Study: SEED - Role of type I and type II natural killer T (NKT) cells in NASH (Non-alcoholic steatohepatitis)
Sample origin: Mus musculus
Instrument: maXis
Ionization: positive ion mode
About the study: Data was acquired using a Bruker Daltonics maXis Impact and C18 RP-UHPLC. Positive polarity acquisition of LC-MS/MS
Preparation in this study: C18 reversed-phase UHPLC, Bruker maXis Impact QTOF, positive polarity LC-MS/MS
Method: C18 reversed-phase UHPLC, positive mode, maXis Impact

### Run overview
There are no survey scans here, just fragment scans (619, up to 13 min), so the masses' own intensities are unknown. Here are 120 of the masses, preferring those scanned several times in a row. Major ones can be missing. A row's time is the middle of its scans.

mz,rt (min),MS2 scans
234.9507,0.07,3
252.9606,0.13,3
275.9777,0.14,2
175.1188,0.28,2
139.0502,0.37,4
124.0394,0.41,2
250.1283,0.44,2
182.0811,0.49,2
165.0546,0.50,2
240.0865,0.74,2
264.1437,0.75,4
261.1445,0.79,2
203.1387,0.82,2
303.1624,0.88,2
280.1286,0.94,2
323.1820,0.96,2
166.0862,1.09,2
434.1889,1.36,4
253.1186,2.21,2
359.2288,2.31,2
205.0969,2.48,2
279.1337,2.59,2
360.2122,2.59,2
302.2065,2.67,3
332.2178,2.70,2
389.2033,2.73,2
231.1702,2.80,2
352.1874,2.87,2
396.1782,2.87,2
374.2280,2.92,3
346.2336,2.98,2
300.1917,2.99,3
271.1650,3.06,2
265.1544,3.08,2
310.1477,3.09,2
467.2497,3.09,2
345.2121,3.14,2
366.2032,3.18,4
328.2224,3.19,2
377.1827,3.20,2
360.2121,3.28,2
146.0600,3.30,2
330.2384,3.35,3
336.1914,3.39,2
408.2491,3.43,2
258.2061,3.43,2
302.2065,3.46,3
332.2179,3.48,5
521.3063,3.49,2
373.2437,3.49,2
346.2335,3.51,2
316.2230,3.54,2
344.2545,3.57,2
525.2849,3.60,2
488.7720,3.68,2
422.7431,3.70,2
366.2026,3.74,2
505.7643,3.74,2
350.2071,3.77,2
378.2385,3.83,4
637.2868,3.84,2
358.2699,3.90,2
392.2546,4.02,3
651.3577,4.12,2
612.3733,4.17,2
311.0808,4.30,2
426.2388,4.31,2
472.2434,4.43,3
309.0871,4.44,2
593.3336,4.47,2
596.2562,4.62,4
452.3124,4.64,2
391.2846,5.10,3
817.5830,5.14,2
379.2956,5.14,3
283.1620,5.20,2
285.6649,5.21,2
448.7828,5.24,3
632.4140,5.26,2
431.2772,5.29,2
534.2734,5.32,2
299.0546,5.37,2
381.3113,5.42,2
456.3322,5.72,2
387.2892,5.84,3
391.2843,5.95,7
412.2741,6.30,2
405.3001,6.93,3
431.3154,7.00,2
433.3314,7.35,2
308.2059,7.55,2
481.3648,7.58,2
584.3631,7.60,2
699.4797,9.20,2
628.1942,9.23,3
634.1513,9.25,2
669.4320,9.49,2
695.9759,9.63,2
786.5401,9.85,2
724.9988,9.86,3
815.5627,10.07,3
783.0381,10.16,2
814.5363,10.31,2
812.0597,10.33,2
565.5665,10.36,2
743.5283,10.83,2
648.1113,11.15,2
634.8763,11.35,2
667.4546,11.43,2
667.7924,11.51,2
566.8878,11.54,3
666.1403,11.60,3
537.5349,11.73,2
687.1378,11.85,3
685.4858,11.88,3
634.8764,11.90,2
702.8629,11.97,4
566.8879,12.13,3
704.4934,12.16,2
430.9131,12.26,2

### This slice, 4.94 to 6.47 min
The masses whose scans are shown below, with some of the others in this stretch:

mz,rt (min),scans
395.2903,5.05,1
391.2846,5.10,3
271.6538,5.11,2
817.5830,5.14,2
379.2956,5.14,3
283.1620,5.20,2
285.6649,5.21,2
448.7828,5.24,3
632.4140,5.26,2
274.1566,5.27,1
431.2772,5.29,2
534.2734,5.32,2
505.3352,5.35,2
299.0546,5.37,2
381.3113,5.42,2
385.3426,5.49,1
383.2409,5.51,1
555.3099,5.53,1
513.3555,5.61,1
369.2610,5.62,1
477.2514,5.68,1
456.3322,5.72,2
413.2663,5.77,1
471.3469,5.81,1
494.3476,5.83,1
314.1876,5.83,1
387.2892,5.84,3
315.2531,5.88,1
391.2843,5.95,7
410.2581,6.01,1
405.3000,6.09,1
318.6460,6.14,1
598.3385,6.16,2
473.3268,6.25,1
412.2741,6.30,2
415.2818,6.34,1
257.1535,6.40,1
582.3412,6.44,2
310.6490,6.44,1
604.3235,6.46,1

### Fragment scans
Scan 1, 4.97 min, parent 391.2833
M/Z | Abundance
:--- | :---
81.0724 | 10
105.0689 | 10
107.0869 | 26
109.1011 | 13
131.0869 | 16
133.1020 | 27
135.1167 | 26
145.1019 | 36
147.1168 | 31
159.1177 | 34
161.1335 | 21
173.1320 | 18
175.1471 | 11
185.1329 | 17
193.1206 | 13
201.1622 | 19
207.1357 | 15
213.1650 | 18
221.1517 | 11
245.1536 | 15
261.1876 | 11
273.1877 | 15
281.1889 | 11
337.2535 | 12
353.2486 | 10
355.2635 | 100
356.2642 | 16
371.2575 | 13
C24H39O4+; most likely C24H38O4 as [M+H]+. No structure assigned. Confidence 0.77. Likely class: Steroids and steroid derivatives.
Annotated peaks:
  355.2635 C24H35O2+ (loss of 2 H2O)
  337.2535 C24H33O+ (loss of 3 H2O)
  245.1536 C16H21O2+
  185.1329 C14H17+
  173.1320 C13H17+
  161.1335 C12H17+
  159.1177 C12H15+
  147.1168 C11H15+
  145.1019 C11H13+
  135.1167 C10H15+
  133.1020 C10H13+
  109.1011 C8H13+
Chance of each structure:
  CC(CCC(=O)O)C1CCC2C3CC(=O)C4CC(O)CCC4(C)C3CCC12C as [M+H]+: 0.16
  3beta,7beta-Dihydroxychol-5-en-24-oic Acid, CC(CCC(=O)O)C1CCC2C3C(O)C=C4CC(O)CCC4(C)C3CCC12C as [M+H]+: 0.06
  Muricholic acid, CC(CCC(=O)O)C1CCC2C3C(O)C(O)C4CC(O)CCC4(C)C3CCC12C as [M+H-H2O]+: 0.04
  12alpha-hydroxy-3-oxo-5beta-cholan-24-oate, CC(CCC(=O)O)C1CCC2C3CCC4CC(=O)CCC4(C)C3CC(O)C12C as [M+H]+: 0.04
  not listed: 0.70

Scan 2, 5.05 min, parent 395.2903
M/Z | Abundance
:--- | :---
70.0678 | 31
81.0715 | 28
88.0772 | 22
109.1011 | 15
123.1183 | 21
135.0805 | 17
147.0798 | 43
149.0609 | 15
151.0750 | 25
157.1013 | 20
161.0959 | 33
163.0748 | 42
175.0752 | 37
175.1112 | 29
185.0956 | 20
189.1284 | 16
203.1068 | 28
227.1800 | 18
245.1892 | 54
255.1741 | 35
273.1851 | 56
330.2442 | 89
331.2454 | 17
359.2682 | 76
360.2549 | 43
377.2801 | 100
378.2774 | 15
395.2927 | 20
Ion formula probably C22H39N2O4+. Confidence 0.67.
Annotated peaks:
  395.2927 C22H39N2O4+ precursor
  377.2801 C22H37N2O3+ (loss of H2O)
  360.2549 C22H34NO3+ (loss of H2O + NH3)
  359.2682 C22H35N2O2+ (loss of 2 H2O)
  330.2442 C21H32NO2+
  245.1892 C17H25O+
  203.1068 C13H15O2+
  189.1284 C13H17O+
  185.0956 C13H13O+
  175.1112 C12H15O+
  175.0752 C11H11O2+
  163.0748 C10H11O2+
  161.0959 C11H13O+
  157.1013 C12H13+
  151.0750 C9H11O2+
  147.0798 C10H11O+
  135.0805 C9H11O+
  109.1011 C8H13+

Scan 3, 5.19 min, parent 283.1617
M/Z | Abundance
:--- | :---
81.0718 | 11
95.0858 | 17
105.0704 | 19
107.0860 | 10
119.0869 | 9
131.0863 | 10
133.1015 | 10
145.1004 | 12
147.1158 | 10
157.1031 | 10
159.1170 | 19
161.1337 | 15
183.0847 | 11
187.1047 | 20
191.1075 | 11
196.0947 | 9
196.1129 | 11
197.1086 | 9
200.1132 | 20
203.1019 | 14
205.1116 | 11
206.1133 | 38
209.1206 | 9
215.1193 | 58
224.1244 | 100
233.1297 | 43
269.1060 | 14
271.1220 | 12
Low-mass fragments fit 95.0858 C7H11+. No formula scored well. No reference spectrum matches.

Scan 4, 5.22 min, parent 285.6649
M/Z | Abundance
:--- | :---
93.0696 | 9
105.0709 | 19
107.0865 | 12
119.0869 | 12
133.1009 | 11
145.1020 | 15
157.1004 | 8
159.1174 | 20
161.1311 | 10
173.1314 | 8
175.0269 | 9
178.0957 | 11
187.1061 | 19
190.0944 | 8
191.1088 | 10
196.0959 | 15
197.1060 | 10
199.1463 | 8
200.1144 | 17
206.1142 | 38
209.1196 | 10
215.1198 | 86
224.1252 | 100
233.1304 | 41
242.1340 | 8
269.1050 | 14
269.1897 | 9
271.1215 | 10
No formula scored well. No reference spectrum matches.

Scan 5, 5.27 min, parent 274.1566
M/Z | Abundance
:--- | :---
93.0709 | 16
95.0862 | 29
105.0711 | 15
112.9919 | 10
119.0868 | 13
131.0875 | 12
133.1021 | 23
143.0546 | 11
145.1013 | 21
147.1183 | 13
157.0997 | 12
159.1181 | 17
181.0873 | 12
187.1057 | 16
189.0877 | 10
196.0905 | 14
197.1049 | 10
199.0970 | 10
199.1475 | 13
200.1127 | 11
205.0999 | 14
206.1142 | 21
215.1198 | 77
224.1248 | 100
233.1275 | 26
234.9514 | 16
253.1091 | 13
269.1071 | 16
Low-mass fragments fit 145.1013 C11H13+, 95.0862 C7H11+. No formula scored well. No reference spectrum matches.

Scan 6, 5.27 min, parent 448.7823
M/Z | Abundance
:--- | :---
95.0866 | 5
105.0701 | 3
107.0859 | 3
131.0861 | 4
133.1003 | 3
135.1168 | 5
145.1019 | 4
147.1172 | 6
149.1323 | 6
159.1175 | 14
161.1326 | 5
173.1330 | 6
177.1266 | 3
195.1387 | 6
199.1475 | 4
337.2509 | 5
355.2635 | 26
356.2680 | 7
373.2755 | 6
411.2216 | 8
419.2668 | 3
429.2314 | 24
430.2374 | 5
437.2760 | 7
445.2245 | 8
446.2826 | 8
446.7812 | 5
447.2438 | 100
Low-mass fragments fit 173.1330 C13H17+, 159.1175 C12H15+, 149.1323 C11H17+, 147.1172 C11H15+. No formula scored well. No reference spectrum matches.

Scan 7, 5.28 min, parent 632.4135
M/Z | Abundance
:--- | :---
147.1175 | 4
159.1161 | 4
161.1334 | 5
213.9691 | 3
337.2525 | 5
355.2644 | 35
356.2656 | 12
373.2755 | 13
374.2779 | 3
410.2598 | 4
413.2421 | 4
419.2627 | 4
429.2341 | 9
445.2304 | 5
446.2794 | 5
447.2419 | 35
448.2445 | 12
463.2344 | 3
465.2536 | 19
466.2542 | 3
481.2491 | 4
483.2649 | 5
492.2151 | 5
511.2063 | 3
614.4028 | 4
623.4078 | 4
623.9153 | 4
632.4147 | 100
Mass differences fit H2O to 614.4028. Low-mass fragments fit 147.1175 C11H15+. No formula scored well. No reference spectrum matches.

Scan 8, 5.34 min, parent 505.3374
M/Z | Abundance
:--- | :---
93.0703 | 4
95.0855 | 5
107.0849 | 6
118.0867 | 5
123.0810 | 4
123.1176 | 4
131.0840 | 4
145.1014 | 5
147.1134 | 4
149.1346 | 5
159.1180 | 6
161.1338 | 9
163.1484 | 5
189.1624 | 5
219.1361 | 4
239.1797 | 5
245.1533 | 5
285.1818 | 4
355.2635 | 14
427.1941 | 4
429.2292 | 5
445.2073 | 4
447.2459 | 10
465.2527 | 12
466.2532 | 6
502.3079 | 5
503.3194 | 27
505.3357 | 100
Low-mass fragments fit 163.1484 C12H19+, 147.1134 C6H15N2O2+, 145.1014 C11H13+, 123.0810 C8H11O+, 118.0867 C5H12NO2+, 95.0855 C7H11+, 93.0703 C7H9+. No formula scored well. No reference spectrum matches.

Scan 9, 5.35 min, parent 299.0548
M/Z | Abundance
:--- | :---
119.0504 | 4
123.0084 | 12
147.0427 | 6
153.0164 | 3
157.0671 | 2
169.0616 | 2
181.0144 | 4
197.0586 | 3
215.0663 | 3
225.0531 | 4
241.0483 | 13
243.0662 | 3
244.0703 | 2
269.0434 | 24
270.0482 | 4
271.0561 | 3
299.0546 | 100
Ion formula probably C16H11O6+. This scan alone may not settle the call.

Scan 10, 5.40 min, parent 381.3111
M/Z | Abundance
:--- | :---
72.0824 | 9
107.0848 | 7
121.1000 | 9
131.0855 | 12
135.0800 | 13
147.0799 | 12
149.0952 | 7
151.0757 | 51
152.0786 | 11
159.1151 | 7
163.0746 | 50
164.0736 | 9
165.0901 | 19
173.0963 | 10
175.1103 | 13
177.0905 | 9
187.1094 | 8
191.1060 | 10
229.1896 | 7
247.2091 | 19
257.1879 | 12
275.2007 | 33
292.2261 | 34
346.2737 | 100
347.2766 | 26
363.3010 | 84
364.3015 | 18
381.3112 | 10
Ion formula probably C22H41N2O3+. Confidence 0.55.
Annotated peaks:
  381.3112 C22H41N2O3+ precursor
  363.3010 C22H39N2O2+ (loss of H2O)
  346.2737 C22H36NO2+ (loss of H2O + NH3)
  191.1060 C12H15O2+
  177.0905 C11H13O2+
  173.0963 C12H13O+
  163.0746 C10H11O2+
  151.0757 C9H11O2+
  147.0799 C10H11O+
  135.0800 C9H11O+
  131.0855 C10H11+
  107.0848 C8H11+

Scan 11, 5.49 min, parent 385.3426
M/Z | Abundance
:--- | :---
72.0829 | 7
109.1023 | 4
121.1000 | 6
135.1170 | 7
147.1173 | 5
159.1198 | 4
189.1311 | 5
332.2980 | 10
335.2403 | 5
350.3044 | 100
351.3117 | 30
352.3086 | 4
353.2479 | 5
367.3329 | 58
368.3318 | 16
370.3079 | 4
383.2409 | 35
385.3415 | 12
C22H45N2O3+; most likely C22H44N2O3 as [M+H]+. No structure assigned. Confidence 0.71.
Annotated peaks:
  385.3415 C22H45N2O3+ precursor
  367.3329 C22H43N2O2+ (loss of H2O)
  350.3044 C22H40NO2+ (loss of H2O + NH3)
  147.1173 C11H15+
  135.1170 C10H15+

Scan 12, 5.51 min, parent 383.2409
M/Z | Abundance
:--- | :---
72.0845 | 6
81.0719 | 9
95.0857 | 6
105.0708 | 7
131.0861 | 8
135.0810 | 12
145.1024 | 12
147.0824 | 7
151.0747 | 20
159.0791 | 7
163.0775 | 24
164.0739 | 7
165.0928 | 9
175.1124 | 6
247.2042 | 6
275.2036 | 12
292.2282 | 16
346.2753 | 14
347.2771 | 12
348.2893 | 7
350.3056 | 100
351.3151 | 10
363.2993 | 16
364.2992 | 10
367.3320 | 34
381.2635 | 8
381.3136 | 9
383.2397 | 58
Low-mass fragments fit 135.0810 C9H11O+, 131.0861 C10H11+, 95.0857 C7H11+. No formula scored well. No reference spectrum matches.

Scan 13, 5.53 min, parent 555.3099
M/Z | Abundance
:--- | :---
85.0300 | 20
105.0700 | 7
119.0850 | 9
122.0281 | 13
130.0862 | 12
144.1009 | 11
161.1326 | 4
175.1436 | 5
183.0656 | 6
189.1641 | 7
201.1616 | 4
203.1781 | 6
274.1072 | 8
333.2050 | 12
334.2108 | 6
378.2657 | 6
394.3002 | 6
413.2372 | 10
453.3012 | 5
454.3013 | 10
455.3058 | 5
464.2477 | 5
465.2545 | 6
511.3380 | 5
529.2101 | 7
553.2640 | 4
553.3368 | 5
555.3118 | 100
Mass differences fit C3H9NO2 to 464.2477. Low-mass fragments fit 161.1326 C12H17+, 130.0862 C6H12NO2+, 119.0850 C9H11+, 105.0700 C8H9+. No formula scored well. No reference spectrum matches.

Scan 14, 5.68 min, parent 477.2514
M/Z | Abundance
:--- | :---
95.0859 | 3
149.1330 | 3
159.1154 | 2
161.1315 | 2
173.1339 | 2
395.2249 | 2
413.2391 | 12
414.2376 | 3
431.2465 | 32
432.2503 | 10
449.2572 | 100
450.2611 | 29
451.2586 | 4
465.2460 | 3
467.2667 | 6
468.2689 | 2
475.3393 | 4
Mass differences fit CO to 449.2572, CH2O2 to 431.2465. No formula scored well. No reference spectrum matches.

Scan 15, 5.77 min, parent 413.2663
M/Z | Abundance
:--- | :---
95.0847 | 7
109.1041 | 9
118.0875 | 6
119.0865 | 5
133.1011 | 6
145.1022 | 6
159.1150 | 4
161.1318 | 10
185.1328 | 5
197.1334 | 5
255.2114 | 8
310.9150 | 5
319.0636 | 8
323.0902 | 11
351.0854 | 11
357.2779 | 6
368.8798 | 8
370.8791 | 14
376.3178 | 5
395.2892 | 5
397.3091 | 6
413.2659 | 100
C24H38NaO4+; most likely C24H38O4 as [M+Na]+. No structure assigned.

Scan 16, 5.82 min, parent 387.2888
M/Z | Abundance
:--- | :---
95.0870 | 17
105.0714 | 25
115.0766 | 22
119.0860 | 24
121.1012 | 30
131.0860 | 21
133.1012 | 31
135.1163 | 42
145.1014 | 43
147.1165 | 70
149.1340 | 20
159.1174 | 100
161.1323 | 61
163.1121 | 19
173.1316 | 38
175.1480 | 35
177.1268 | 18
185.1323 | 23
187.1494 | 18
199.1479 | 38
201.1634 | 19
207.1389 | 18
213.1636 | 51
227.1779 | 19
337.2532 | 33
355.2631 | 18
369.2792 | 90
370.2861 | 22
[M+H-2H2O]+ of C25H42O5; probably COC(=O)CCC(C)C1CCC2C3C(O)C(O)C4CC(O)CCC4(C)C3CCC12C or a near isomer. Confidence 0.83.
Annotated peaks:
  370.2861 C25H38O2+•
  369.2792 C25H37O2+ (loss of H2O)
  355.2631 C24H35O2+ (loss of CH4O)
  337.2532 C24H33O+
  213.1636 C16H21+
  207.1389 C13H19O2+
  201.1634 C15H21+
  199.1479 C15H19+
  185.1323 C14H17+
  177.1268 C12H17O+
  175.1480 C13H19+
  173.1316 C13H17+
  163.1121 C11H15O+
  161.1323 C12H17+
  159.1174 C12H15+
  147.1165 C11H15+
  145.1014 C11H13+
  135.1163 C10H15+
  133.1012 C10H13+
  131.0860 C10H11+
  121.1012 C9H13+
  119.0860 C9H11+
Chance of each structure:
  COC(=O)CCC(C)C1CCC2C3C(O)C(O)C4CC(O)CCC4(C)C3CCC12C as [M+H-2H2O]+: 0.23
  COC(=O)CCC(C)C1CCC2C3C(O)CC4(O)CC(O)CCC4(C)C3CCC12C as [M+H-2H2O]+: 0.08
  COC(=O)CCC(C)C1CCC2C3CC(=O)C4CC(O)CCC4(C)C3CCC12C as [M+H-H2O]+: 0.04
  not listed: 0.65

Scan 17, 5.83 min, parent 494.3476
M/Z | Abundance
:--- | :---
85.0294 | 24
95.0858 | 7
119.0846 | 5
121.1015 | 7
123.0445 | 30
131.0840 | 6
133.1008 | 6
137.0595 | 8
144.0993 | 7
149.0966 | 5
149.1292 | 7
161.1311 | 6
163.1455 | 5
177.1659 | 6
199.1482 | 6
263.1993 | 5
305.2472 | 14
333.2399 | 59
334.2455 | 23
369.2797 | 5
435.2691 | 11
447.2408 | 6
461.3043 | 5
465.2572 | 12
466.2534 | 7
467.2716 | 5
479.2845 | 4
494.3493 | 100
Ion formula probably C28H48NO6+.

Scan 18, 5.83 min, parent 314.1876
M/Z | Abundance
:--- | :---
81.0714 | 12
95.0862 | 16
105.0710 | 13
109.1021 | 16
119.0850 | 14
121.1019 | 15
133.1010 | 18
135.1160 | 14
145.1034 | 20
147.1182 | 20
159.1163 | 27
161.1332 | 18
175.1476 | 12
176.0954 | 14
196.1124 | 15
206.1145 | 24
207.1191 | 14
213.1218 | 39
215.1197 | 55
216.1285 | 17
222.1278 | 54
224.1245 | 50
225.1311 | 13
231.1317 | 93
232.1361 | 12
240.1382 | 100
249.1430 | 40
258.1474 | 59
Low-mass fragments fit 133.1010 C10H13+. No formula scored well. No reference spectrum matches.

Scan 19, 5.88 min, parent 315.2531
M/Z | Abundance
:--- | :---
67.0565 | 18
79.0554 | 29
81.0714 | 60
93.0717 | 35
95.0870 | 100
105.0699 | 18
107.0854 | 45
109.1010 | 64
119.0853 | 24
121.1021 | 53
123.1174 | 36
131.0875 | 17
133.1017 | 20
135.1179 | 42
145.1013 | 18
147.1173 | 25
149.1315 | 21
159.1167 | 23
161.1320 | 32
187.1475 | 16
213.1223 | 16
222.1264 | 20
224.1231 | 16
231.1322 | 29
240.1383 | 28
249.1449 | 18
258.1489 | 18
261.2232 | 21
C18H35O4+; most likely C18H34O4 as [M+H]+. No structure assigned.

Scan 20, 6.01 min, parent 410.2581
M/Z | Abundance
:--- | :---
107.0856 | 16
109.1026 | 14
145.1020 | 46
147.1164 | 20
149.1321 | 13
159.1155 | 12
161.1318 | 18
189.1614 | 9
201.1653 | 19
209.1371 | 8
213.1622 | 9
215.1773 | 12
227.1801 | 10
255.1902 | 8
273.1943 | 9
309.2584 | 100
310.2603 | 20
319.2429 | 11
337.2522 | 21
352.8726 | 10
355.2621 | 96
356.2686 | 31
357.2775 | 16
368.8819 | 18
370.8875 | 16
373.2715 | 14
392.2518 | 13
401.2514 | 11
Low-mass fragments fit 149.1321 C11H17+, 147.1164 C11H15+, 107.0856 C8H11+. No formula scored well. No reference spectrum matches.

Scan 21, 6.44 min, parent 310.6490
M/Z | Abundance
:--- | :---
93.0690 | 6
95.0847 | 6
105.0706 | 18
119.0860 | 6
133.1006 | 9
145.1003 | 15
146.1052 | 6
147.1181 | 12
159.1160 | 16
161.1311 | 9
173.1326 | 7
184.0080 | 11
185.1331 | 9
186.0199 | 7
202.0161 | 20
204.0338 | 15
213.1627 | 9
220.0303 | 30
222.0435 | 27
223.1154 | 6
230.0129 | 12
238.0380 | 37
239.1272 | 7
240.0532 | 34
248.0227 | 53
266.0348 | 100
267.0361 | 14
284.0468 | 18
No formula scored well. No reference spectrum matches.

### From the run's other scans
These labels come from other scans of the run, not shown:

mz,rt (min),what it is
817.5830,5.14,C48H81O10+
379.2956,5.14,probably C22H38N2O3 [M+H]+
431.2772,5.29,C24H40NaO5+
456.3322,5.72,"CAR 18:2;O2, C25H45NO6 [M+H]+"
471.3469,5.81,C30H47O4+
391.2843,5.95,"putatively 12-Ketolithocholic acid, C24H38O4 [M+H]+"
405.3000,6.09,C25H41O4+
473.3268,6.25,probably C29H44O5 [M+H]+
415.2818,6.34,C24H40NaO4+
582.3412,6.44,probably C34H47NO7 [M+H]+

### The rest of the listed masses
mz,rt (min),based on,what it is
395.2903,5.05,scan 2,tentatively C22H39N2O4+
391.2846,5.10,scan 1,probably C24H38O4 [M+H]+
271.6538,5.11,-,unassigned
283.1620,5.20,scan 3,unassigned
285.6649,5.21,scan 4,unassigned
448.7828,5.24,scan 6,unassigned
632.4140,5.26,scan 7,unassigned
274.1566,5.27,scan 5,unassigned
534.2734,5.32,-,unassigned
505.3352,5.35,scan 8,unassigned
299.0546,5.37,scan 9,tentatively C16H11O6+
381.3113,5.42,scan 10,tentatively C22H41N2O3+
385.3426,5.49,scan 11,probably C22H44N2O3 [M+H]+
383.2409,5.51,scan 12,unassigned
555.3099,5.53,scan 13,unassigned
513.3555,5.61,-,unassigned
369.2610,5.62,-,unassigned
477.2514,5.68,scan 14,unassigned
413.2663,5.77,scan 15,probably C24H38O4 [M+Na]+
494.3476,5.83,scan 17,tentatively C28H48NO6+
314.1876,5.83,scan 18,unassigned
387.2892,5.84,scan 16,"likely COC(=O)CCC(C)C1CCC2C3C(O)C(O)C4CC(O)CCC4(C)C3CCC12C or an isomer, C25H42O5 [M+H-2H2O]+"
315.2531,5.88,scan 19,probably C18H34O4 [M+H]+
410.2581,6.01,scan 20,unassigned
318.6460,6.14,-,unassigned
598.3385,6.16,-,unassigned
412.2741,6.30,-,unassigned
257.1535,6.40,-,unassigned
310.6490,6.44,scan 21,unassigned
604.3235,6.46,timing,probably [M+Na]+ of the molecule that gives 582.3412 (C34H47NO7)

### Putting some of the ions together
- At 6.44 min, 2 masses probably come from one molecule, C34H47NO7: 582.3412 [M+H]+ and 604.3235 [M+Na]+.